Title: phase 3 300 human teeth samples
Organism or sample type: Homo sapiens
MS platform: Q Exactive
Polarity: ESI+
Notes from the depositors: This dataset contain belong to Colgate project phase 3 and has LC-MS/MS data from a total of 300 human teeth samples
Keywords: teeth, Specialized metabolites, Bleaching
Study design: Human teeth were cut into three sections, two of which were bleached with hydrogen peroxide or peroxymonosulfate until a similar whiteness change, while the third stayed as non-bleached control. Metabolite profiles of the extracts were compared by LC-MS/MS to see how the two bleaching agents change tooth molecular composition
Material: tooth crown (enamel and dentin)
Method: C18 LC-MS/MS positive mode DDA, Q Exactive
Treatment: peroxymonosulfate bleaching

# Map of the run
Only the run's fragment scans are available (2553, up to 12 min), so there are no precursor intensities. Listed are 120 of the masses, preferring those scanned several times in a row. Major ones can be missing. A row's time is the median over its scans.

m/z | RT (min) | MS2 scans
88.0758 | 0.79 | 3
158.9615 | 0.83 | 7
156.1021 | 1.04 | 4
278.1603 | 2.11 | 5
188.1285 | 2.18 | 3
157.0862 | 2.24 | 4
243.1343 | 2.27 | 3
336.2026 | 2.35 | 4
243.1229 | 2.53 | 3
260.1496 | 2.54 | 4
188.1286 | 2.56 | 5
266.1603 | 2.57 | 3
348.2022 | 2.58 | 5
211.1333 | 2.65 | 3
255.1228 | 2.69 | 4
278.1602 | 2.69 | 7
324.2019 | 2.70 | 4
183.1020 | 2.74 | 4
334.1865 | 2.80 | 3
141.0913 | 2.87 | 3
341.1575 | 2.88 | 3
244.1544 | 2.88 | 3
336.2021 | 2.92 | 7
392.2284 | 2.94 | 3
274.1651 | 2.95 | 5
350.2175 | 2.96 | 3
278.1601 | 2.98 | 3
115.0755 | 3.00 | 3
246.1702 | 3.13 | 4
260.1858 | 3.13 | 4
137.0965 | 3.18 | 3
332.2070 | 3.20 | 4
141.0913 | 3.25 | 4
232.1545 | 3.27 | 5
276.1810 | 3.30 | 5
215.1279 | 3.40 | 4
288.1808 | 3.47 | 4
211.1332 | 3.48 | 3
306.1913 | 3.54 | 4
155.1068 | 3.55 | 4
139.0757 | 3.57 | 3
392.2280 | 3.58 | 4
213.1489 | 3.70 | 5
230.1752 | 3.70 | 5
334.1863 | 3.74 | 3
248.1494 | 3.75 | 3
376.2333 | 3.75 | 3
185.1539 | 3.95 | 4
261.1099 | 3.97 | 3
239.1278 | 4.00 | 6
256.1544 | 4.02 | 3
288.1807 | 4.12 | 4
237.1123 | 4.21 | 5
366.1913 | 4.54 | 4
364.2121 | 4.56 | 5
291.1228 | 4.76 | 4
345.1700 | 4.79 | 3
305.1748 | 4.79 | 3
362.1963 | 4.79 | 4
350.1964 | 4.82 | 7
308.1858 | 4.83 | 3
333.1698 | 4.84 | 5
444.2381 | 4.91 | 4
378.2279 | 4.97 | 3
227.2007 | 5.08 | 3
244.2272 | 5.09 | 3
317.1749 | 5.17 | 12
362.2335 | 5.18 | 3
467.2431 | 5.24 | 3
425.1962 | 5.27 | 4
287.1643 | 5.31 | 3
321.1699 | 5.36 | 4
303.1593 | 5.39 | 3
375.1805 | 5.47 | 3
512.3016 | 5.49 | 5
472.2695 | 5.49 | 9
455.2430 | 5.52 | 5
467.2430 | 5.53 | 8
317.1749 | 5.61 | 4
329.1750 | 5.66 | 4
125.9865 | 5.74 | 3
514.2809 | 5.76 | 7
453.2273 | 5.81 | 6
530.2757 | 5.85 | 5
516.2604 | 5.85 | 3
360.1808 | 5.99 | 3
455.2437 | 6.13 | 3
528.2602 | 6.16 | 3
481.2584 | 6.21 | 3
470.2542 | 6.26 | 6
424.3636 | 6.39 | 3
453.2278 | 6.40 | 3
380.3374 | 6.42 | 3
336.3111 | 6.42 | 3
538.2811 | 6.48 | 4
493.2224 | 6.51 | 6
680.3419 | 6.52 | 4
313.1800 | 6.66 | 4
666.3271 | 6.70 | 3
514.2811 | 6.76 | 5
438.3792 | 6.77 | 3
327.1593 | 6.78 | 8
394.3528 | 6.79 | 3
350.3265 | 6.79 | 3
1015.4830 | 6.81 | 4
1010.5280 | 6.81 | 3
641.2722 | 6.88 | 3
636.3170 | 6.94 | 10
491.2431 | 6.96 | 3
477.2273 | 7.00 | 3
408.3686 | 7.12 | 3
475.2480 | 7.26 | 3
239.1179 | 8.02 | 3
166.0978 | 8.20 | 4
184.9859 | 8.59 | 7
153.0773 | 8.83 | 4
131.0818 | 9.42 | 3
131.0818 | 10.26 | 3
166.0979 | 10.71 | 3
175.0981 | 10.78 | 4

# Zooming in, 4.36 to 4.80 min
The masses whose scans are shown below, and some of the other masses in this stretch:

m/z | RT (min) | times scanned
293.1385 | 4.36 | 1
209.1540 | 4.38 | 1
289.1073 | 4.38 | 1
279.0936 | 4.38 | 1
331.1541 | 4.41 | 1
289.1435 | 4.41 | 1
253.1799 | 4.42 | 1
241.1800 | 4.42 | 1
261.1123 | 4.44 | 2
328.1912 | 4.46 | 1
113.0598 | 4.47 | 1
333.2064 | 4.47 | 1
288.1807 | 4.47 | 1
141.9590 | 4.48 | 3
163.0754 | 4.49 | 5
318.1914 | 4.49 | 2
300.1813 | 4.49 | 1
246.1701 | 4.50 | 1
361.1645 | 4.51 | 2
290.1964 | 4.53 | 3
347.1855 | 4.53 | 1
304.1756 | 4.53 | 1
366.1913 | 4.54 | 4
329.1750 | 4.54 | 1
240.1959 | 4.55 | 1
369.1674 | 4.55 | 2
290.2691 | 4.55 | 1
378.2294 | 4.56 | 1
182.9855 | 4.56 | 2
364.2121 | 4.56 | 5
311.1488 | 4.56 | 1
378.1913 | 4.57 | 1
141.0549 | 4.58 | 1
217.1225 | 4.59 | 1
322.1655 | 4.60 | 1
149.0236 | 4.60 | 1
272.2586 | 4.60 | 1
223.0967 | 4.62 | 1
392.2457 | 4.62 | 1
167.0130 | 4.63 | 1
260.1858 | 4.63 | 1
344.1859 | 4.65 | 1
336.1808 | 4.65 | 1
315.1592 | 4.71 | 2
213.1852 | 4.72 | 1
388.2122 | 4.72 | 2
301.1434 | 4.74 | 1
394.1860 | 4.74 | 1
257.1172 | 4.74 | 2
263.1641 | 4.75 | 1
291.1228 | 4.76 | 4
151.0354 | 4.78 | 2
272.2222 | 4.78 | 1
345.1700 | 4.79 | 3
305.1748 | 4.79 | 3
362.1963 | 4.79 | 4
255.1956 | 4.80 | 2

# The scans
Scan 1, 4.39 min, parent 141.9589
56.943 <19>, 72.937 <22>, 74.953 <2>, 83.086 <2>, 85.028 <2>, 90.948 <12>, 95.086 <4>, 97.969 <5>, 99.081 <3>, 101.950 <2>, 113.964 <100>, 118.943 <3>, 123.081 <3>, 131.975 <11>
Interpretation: Likely iron adduct ion: FeC3H4NO2+. (p = 0.97)

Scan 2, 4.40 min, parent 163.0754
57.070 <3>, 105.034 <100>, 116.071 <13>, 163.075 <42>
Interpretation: Likely formula C10H10O2 ([M+H]+, ion C10H11O2+). (p = 0.80).
Peak formulas, by exact mass: 105.034 C7H5O+; 163.075 C10H11O2+ precursor
Ranked candidates for C10H10O2 [M+H]+: Allyl benzoate, C=CCOC(=O)c1ccccc1, p=13%; 1-hexa-1,3,5-triynoxybutan-2-ol, C#CC#CC#COCC(O)CC, p=12%; 1-(7-methoxycyclohepta-1,3,4,6-tetraen-1-yl)ethanone, COC1=CC=C=CC=C1C(C)=O, p=9%; something else, p=66%

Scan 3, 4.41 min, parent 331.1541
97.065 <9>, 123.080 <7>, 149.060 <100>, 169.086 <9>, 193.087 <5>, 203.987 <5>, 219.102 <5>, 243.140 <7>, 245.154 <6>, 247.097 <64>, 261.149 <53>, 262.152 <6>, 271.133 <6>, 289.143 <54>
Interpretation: Ion formula C19H23O5+; adduct and structure open. (p = 0.99).
Peak formulas, by exact mass: 97.065 C6H9O+; 149.060 C9H9O2+; 169.086 C9H13O3+; 193.087 C11H13O3+; 219.102 C13H15O3+; 243.140 C16H19O2+; 245.154 C16H21O2+; 247.097 C14H15O4+; 261.149 C16H21O3+; 271.133 C17H19O3+; 289.143 C17H21O4+

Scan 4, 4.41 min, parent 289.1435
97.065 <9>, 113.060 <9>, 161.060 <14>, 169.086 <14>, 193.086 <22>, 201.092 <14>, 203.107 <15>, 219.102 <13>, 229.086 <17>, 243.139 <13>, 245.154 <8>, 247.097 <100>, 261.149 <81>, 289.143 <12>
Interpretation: Ion formula C17H21O4+; adduct and structure open. (p = 1.00).
Peak formulas, by exact mass: 97.065 C6H9O+; 113.060 C6H9O2+; 161.060 C10H9O2+; 169.086 C9H13O3+; 193.086 C11H13O3+; 201.092 C13H13O2+; 203.107 C13H15O2+; 219.102 C13H15O3+; 229.086 C14H13O3+; 243.139 C16H19O2+; 245.154 C16H21O2+; 247.097 C14H15O4+; 261.149 C16H21O3+; 289.143 C17H21O4+ precursor

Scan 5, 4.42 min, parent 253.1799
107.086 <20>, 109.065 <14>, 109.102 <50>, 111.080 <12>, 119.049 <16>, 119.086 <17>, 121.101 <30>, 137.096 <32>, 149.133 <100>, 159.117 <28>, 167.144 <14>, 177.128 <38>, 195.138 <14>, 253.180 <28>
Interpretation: Likely formula C15H24O3 ([M+H]+, ion C15H25O3+). (p = 0.88).
Peak formulas, by exact mass: 107.086 C8H11+; 109.065 C7H9O+; 109.102 C8H13+; 111.080 C7H11O+; 119.049 C8H7O+; 119.086 C9H11+; 121.101 C9H13+; 137.096 C9H13O+; 149.133 C11H17+; 159.117 C12H15+; 167.144 C11H19O+; 177.128 C12H17O+; 195.138 C12H19O2+; 253.180 C15H25O3+ precursor

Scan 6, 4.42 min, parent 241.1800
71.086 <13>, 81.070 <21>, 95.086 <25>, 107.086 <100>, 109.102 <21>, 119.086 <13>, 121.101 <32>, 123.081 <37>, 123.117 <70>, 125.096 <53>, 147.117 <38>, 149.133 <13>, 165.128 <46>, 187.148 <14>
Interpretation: Ion formula C14H25O3+; adduct and structure open. (p = 1.00).
Peak formulas, by exact mass: 71.086 C5H11+; 81.070 C6H9+; 95.086 C7H11+; 107.086 C8H11+; 109.102 C8H13+; 119.086 C9H11+; 121.101 C9H13+; 123.117 C9H15+; 125.096 C8H13O+; 147.117 C11H15+; 149.133 C11H17+; 165.128 C11H17O+; 187.148 C14H19+

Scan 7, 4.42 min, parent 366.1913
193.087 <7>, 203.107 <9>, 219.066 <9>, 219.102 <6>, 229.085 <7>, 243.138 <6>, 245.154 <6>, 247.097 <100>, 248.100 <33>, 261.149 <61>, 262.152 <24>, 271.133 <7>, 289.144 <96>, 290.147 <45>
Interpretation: Likely formula C19H24O6 ([M+NH4]+, ion C19H28NO6+). (p = 0.94).
Peak formulas, by exact mass: 193.087 C11H13O3+; 203.107 C13H15O2+; 219.066 C12H11O4+; 219.102 C13H15O3+; 243.138 C16H19O2+; 245.154 C16H21O2+; 247.097 C14H15O4+; 261.149 C16H21O3+; 271.133 C17H19O3+; 289.144 C17H21O4+

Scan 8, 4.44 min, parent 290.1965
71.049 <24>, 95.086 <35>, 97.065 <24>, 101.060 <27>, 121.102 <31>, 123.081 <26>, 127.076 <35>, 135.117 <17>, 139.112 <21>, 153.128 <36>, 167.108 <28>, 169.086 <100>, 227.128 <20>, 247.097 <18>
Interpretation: Likely formula C14H24O5 ([M+NH4]+, ion C14H28NO5+). (p = 0.87).
Peak formulas, by exact mass: 71.049 C4H7O+; 95.086 C7H11+; 97.065 C6H9O+; 101.060 C5H9O2+; 121.102 C9H13+; 127.076 C7H11O2+; 135.117 C10H15+; 139.112 C9H15O+; 153.128 C10H17O+; 227.128 C12H19O4+

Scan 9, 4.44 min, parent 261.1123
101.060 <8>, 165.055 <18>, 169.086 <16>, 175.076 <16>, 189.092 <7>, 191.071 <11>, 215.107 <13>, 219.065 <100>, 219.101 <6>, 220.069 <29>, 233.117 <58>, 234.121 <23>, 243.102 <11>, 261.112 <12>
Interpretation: Ion formula C15H17O4+; adduct and structure open. (p = 1.00).
Peak formulas, by exact mass: 101.060 C5H9O2+; 165.055 C9H9O3+; 169.086 C9H13O3+; 175.076 C11H11O2+; 189.092 C12H13O2+; 191.071 C11H11O3+; 215.107 C14H15O2+; 219.065 C12H11O4+; 219.101 C13H15O3+; 233.117 C14H17O3+; 243.102 C15H15O3+; 261.112 C15H17O4+ precursor

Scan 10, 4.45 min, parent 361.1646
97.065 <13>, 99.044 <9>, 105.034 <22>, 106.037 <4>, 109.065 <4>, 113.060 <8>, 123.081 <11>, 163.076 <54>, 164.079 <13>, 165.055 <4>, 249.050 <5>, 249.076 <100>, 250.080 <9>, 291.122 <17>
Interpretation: Ion formula C20H25O6+; adduct and structure open. (p = 1.00).
Peak formulas, by exact mass: 97.065 C6H9O+; 99.044 C5H7O2+; 105.034 C7H5O+; 109.065 C7H9O+; 113.060 C6H9O2+; 163.076 C10H11O2+; 165.055 C9H9O3+; 249.076 C13H13O5+; 291.122 C16H19O5+

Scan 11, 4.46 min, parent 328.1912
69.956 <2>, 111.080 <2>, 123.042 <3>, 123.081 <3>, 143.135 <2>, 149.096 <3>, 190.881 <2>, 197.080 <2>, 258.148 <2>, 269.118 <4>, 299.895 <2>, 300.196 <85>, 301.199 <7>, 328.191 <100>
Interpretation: Ion formula C20H26NO3+; adduct and structure open. (p = 0.99).
Peak formulas, by exact mass: 269.118 C17H17O3+; 300.196 C19H26NO2+; 328.191 C20H26NO3+ precursor

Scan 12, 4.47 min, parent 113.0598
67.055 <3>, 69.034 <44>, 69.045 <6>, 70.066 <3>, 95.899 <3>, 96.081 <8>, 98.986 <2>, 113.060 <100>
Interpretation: Ion formula C6H9O2+; adduct and structure open. (p = 1.00).
Peak formulas, by exact mass: 67.055 C5H7+; 69.034 C4H5O+; 113.060 C6H9O2+ precursor
Ranked candidates for C6H10O3 [M+H-H2O]+: (Hydroxyethyl)methacrylate, C=C(C)C(=O)OCCO, p=25%; 2-hydroxyethyl but-2-enoate, CC=CC(=O)OCCO, p=4%; something else, p=71%

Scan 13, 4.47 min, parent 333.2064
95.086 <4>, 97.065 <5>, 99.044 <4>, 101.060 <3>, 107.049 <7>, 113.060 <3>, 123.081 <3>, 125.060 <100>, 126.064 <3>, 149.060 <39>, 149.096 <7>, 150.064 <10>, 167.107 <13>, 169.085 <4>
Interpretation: Ion formula C20H29O4+; adduct and structure open. (p = 1.00).
Peak formulas, by exact mass: 97.065 C6H9O+; 107.049 C7H7O+; 125.060 C7H9O2+; 149.060 C9H9O2+; 149.096 C10H13O+; 167.107 C10H15O2+; 169.085 C9H13O3+

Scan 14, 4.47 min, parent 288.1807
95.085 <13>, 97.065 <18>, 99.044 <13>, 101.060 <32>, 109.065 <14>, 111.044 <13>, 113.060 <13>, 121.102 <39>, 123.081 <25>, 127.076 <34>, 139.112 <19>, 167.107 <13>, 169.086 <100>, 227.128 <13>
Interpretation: Likely formula C14H22O5 ([M+NH4]+, ion C14H26NO5+). (p = 0.76).
Peak formulas, by exact mass: 95.085 C7H11+; 97.065 C6H9O+; 99.044 C5H7O2+; 101.060 C5H9O2+; 109.065 C7H9O+; 111.044 C6H7O2+; 113.060 C6H9O2+; 121.102 C9H13+; 127.076 C7H11O2+; 139.112 C9H15O+; 167.107 C10H15O2+; 169.086 C9H13O3+; 227.128 C12H19O4+

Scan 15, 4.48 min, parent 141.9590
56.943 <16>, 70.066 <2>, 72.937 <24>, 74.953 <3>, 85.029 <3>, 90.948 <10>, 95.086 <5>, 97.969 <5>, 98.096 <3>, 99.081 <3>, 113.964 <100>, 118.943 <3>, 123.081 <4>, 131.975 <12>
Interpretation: Likely iron adduct ion: FeC3H4NO2+. (p = 0.97)

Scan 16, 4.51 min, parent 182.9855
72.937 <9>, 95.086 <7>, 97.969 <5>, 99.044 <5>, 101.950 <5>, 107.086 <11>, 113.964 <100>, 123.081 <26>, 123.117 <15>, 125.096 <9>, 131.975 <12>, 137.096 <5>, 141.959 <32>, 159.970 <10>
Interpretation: Likely iron adduct ion: FeC5H7N2O2+. (p = 0.75)

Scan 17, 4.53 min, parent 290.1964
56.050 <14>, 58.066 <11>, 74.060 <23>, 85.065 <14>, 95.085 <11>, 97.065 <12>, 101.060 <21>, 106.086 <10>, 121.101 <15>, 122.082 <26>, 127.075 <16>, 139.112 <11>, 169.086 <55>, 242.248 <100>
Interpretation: Ion formula probably C14H28NO5+. (p = 0.75).
Peak formulas, by exact mass: 85.065 C5H9O+; 95.085 C7H11+; 97.065 C6H9O+; 101.060 C5H9O2+; 121.101 C9H13+; 127.075 C7H11O2+; 139.112 C9H15O+

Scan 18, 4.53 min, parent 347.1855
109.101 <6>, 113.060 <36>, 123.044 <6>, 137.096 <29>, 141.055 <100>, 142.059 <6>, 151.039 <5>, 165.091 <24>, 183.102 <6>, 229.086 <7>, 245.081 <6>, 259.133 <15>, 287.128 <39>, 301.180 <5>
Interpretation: Ion formula C20H27O5+; adduct and structure open. (p = 0.98).
Peak formulas, by exact mass: 109.101 C8H13+; 113.060 C6H9O2+; 123.044 C7H7O2+; 137.096 C9H13O+; 141.055 C7H9O3+; 151.039 C8H7O3+; 165.091 C10H13O2+; 183.102 C10H15O3+; 229.086 C14H13O3+; 245.081 C14H13O4+; 259.133 C16H19O3+; 287.128 C17H19O4+; 301.180 C19H25O3+

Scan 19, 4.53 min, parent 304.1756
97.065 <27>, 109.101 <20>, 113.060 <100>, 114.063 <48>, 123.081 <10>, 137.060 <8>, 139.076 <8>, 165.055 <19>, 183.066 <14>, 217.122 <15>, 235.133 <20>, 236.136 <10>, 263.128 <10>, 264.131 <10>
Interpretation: Ion formula probably C14H26NO6+. (p = 0.57).
Peak formulas, by exact mass: 97.065 C6H9O+; 109.101 C8H13+; 113.060 C6H9O2+; 137.060 C8H9O2+; 139.076 C8H11O2+; 165.055 C9H9O3+

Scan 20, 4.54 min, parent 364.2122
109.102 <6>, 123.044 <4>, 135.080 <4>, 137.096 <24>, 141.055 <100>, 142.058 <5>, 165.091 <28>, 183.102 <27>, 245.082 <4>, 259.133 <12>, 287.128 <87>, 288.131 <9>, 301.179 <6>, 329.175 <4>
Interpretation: Likely formula C20H26O5 ([M+NH4]+, ion C20H30NO5+). (p = 0.78).
Peak formulas, by exact mass: 109.102 C8H13+; 123.044 C7H7O2+; 137.096 C9H13O+; 141.055 C7H9O3+; 165.091 C10H13O2+; 183.102 C10H15O3+; 259.133 C16H19O3+; 287.128 C17H19O4+; 301.179 C19H25O3+

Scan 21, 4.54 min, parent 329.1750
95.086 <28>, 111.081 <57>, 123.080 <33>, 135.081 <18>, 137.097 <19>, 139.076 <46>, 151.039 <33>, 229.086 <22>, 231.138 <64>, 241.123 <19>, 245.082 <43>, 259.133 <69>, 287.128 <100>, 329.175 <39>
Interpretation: Appears at about the same time as scan 20, and the two masses fit one molecule, C20H26O5, as [M+NH4]+ there and [M+H-H2O]+ here. So this ion is probably C20H25O4+.
Peak formulas, by exact mass: 95.086 C7H11+; 111.081 C7H11O+; 135.081 C9H11O+; 137.097 C9H13O+; 139.076 C8H11O2+; 151.039 C8H7O3+; 229.086 C14H13O3+; 231.138 C15H19O2+; 241.123 C16H17O2+; 245.082 C14H13O4+; 259.133 C16H19O3+; 287.128 C17H19O4+; 329.175 C20H25O4+ precursor

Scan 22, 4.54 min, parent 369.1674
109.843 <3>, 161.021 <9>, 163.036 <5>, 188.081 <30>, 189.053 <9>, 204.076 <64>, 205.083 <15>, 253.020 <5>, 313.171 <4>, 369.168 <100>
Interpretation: Appears at about the same time as scan 20, and together they fit one molecule, C20H26O5, as [M+NH4]+ there and [M+Na]+ here. That would make the ion C20H26NaO5+.
Peak formulas, by exact mass: 161.021 C7H6NaO3+; 188.081 C10H13NaO2+•; 189.053 C9H10NaO3+; 204.076 C10H13NaO3+•; 369.168 C20H26NaO5+ precursor

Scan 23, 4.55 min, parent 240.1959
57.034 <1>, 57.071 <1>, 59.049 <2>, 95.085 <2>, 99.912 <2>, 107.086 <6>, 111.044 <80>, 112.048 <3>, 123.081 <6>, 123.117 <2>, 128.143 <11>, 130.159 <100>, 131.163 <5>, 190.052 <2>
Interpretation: Likely formula C14H25NO2 ([M+H]+, ion C14H26NO2+). (p = 0.91).
Peak formulas, by exact mass: 107.086 C8H11+; 111.044 C6H7O2+; 128.143 C8H18N+; 130.159 C8H20N+
Ranked candidates for C14H25NO2 [M+H]+: [5-[(octylamino)methyl]furan-2-yl]methanol, CCCCCCCCNCc1ccc(CO)o1, p=45%; [5-[(dibutylamino)methyl]furan-2-yl]methanol, CCCCN(CCCC)Cc1ccc(CO)o1, p=24%; [5-[[bis(2-methylpropyl)amino]methyl]furan-2-yl]methanol, CC(C)CN(Cc1ccc(CO)o1)CC(C)C, p=4%; something else, p=27%

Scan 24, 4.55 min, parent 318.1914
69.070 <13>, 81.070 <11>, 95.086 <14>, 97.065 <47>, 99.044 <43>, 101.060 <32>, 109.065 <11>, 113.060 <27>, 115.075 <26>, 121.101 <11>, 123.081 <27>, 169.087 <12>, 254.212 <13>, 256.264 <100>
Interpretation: Likely formula C15H24O6 ([M+NH4]+, ion C15H28NO6+). This scan alone may not settle the call. (p = 0.78).
Peak formulas, by exact mass: 69.070 C5H9+; 81.070 C6H9+; 95.086 C7H11+; 97.065 C6H9O+; 99.044 C5H7O2+; 101.060 C5H9O2+; 109.065 C7H9O+; 113.060 C6H9O2+; 115.075 C6H11O2+; 121.101 C9H13+; 169.087 C9H13O3+

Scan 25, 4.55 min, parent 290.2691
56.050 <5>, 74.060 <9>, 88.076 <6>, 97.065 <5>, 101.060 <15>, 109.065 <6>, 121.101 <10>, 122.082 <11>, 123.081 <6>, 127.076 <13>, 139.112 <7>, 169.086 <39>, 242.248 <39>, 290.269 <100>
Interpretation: Likely formula C16H35NO3 ([M+H]+, ion C16H36NO3+). (p = 0.85).
Peak formulas, by exact mass: 56.050 C3H6N+; 74.060 C3H8NO+; 88.076 C4H10NO+; 97.065 C6H9O+; 101.060 C5H9O2+; 109.065 C7H9O+; 121.101 C9H13+; 122.082 C4H12NO3+; 127.076 C7H11O2+; 139.112 C9H15O+; 242.248 C15H32NO+; 290.269 C16H36NO3+ precursor
Ranked candidates for C16H35NO3 [M+H]+: N,N-bis(2-hydroxyethyl)dodecan-1-amine oxide, CCCCCCCCCCCC[N+]([O-])(CCO)CCO, p=21%; something else, p=79%

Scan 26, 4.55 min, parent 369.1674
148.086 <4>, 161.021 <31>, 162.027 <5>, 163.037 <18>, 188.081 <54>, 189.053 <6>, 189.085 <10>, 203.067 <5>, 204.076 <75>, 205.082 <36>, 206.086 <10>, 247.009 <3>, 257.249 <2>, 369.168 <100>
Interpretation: Comes out with scan 20, and together they fit one molecule, C20H26O5, as [M+NH4]+ there and [M+Na]+ here. So this ion is probably C20H26NaO5+.
Peak formulas, by exact mass: 161.021 C7H6NaO3+; 163.037 C7H8NaO3+; 188.081 C10H13NaO2+•; 189.053 C9H10NaO3+; 203.067 C10H12NaO3+; 204.076 C10H13NaO3+•; 369.168 C20H26NaO5+ precursor

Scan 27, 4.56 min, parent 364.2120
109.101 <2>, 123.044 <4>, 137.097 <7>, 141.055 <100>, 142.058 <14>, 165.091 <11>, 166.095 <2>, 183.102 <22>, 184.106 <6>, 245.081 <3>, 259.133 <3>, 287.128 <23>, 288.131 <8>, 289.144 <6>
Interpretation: Likely formula C20H26O5 ([M+NH4]+, ion C20H30NO5+). (p = 0.77).
Peak formulas, by exact mass: 137.097 C9H13O+; 141.055 C7H9O3+; 165.091 C10H13O2+; 183.102 C10H15O3+; 287.128 C17H19O4+; 289.144 C17H21O4+

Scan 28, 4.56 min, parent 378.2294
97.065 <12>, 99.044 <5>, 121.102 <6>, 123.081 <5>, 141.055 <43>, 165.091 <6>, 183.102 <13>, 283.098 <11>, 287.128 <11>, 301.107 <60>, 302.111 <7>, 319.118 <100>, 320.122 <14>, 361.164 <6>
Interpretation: Low-mass fragments fit 141.055 C7H9O3+, 121.102 C9H13+.

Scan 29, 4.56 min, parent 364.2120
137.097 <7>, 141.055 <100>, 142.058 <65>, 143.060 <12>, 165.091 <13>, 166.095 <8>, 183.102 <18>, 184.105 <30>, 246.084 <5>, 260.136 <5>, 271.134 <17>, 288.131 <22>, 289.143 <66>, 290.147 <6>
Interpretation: Likely formula C20H26O5 ([M+NH4]+, ion C20H30NO5+). (p = 0.71).
Peak formulas, by exact mass: 137.097 C9H13O+; 141.055 C7H9O3+; 165.091 C10H13O2+; 183.102 C10H15O3+; 271.134 C17H19O3+; 289.143 C17H21O4+

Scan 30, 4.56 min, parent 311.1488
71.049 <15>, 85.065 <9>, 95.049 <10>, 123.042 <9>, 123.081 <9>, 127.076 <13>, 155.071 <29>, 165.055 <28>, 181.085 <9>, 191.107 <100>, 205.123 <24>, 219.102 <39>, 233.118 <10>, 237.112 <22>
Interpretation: Ion formula probably C16H23O6+. (p = 0.72).
Peak formulas, by exact mass: 71.049 C4H7O+; 85.065 C5H9O+; 95.049 C6H7O+; 127.076 C7H11O2+; 155.071 C8H11O3+; 165.055 C9H9O3+; 191.107 C12H15O2+; 205.123 C13H17O2+; 219.102 C13H15O3+; 233.118 C14H17O3+; 237.112 C13H17O4+

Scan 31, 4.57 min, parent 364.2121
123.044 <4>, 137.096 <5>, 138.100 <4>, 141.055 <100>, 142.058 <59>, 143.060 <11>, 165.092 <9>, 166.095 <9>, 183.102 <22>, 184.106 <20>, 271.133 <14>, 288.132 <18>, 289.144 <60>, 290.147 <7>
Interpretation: Likely formula C20H26O5 ([M+NH4]+, ion C20H30NO5+). (p = 0.71).
Peak formulas, by exact mass: 123.044 C7H7O2+; 137.096 C9H13O+; 141.055 C7H9O3+; 165.092 C10H13O2+; 183.102 C10H15O3+; 271.133 C17H19O3+; 289.144 C17H21O4+

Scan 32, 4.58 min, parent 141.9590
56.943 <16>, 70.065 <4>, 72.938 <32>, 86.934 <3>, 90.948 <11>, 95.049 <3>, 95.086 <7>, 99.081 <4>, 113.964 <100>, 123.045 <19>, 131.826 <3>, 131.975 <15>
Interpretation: Reads as inorganic or metal-containing ion. (p = 0.80)

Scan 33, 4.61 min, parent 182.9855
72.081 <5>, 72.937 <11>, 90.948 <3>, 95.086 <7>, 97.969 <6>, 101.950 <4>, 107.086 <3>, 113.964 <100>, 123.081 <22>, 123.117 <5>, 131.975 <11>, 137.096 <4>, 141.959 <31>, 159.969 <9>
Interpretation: Reads as inorganic or metal-containing ion. (p = 0.80)

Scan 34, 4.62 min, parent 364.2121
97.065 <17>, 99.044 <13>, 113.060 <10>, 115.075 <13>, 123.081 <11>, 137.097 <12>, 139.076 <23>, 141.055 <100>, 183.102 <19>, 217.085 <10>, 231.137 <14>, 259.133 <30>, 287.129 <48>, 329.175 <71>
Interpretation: Ion formula probably C20H30NO5+. (p = 0.81).
Peak formulas, by exact mass: 97.065 C6H9O+; 99.044 C5H7O2+; 113.060 C6H9O2+; 115.075 C6H11O2+; 137.097 C9H13O+; 139.076 C8H11O2+; 141.055 C7H9O3+; 183.102 C10H15O3+; 231.137 C15H19O2+; 259.133 C16H19O3+; 287.129 C17H19O4+; 329.175 C20H25O4+
Ranked candidates for C20H26O5 [M+NH4]+: COc1cc2c(c(OC)c1)C(=O)OC(C)CCCC(=O)CCC=CC2, p=12%; something else, p=88%

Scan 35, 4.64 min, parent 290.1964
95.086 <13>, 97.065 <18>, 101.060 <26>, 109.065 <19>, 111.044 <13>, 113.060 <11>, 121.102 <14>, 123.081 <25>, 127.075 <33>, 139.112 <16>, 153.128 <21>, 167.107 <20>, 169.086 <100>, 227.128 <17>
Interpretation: Likely formula C14H24O5 ([M+NH4]+, ion C14H28NO5+). (p = 0.89).
Peak formulas, by exact mass: 95.086 C7H11+; 97.065 C6H9O+; 101.060 C5H9O2+; 109.065 C7H9O+; 111.044 C6H7O2+; 113.060 C6H9O2+; 121.102 C9H13+; 127.075 C7H11O2+; 139.112 C9H15O+; 153.128 C10H17O+; 227.128 C12H19O4+

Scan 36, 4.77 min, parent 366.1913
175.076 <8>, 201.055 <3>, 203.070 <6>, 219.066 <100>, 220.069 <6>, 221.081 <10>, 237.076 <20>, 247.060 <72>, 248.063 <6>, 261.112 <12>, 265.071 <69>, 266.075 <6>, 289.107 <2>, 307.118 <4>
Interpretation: Likely formula C19H24O6 ([M+NH4]+, ion C19H28NO6+). (p = 0.85).
Peak formulas, by exact mass: 175.076 C11H11O2+; 203.070 C12H11O3+; 219.066 C12H11O4+; 221.081 C12H13O4+; 237.076 C12H13O5+; 261.112 C15H17O4+; 265.071 C13H13O6+

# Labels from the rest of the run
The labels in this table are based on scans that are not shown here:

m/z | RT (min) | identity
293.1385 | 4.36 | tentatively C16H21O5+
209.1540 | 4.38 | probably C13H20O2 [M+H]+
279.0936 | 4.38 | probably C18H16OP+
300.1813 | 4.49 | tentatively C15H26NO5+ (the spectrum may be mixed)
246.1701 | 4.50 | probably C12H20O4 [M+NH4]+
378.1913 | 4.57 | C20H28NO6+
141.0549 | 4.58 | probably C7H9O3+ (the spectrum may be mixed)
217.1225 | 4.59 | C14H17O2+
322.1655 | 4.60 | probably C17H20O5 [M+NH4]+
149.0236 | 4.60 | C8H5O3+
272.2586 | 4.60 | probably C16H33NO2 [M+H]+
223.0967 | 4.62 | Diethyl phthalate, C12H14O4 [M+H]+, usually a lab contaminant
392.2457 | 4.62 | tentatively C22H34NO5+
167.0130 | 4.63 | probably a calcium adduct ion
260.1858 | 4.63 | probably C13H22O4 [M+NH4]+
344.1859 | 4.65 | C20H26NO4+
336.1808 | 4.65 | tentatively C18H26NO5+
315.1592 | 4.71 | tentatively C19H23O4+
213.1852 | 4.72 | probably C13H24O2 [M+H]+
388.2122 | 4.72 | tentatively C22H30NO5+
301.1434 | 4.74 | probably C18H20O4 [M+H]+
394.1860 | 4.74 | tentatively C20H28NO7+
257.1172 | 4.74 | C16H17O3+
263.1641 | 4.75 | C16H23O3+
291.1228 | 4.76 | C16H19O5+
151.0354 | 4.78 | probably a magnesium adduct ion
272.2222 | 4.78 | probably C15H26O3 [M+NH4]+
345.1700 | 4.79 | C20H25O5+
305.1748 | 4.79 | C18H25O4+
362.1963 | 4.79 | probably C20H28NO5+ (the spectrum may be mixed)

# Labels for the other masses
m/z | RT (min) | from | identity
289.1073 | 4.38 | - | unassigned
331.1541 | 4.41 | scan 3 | C19H23O5+
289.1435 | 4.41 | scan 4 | C17H21O4+
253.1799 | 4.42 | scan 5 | probably C15H24O3 [M+H]+
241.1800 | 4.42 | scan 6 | C14H25O3+
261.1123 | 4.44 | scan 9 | C15H17O4+
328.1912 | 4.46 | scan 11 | C20H26NO3+
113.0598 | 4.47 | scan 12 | C6H9O2+
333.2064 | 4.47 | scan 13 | C20H29O4+
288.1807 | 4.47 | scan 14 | probably C14H22O5 [M+NH4]+
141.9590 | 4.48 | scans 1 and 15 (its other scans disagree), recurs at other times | probably an iron adduct ion (perhaps background, or a peak's tail)
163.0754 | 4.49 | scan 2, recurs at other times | probably C10H10O2 [M+H]+ (perhaps background, or a peak's tail)
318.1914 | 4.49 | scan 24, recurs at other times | probably C15H24O6 [M+NH4]+ (perhaps background, or a peak's tail)
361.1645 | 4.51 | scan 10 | C20H25O6+
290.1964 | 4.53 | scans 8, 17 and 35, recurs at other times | probably C14H24O5 [M+NH4]+ (perhaps background, or a peak's tail)
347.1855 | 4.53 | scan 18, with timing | probably [M+H]+ of the molecule that gives 364.2121 (C20H26O5)
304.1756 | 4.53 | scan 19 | tentatively C14H26NO6+
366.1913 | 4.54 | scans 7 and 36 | probably C19H24O6 [M+NH4]+
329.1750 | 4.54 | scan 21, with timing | probably [M+H-H2O]+ of the molecule that gives 364.2121 (C20H26O5)
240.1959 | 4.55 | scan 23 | probably C14H25NO2 [M+H]+
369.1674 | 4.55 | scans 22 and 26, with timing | probably [M+Na]+ of the molecule that gives 364.2121 (C20H26O5)
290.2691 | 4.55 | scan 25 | probably C16H35NO3 [M+H]+
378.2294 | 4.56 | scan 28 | unassigned
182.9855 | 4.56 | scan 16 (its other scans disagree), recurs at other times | probably an iron adduct ion (perhaps background, or a peak's tail)
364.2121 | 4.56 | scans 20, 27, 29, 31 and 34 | probably C20H26O5 [M+NH4]+
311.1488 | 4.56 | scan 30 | tentatively C16H23O6+
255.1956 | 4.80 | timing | probably [M+H]+ of the molecule that gives 272.2222 (C15H26O3)

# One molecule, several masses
- At 4.56 min, 4 masses probably come from one molecule, C20H26O5: 364.2121 [M+NH4]+, 347.1855 [M+H]+, 369.1674 [M+Na]+ and 329.1750 [M+H-H2O]+.
- At 4.78 min, 2 masses probably come from one molecule, C15H26O3: 272.2222 [M+NH4]+ and 255.1956 [M+H]+.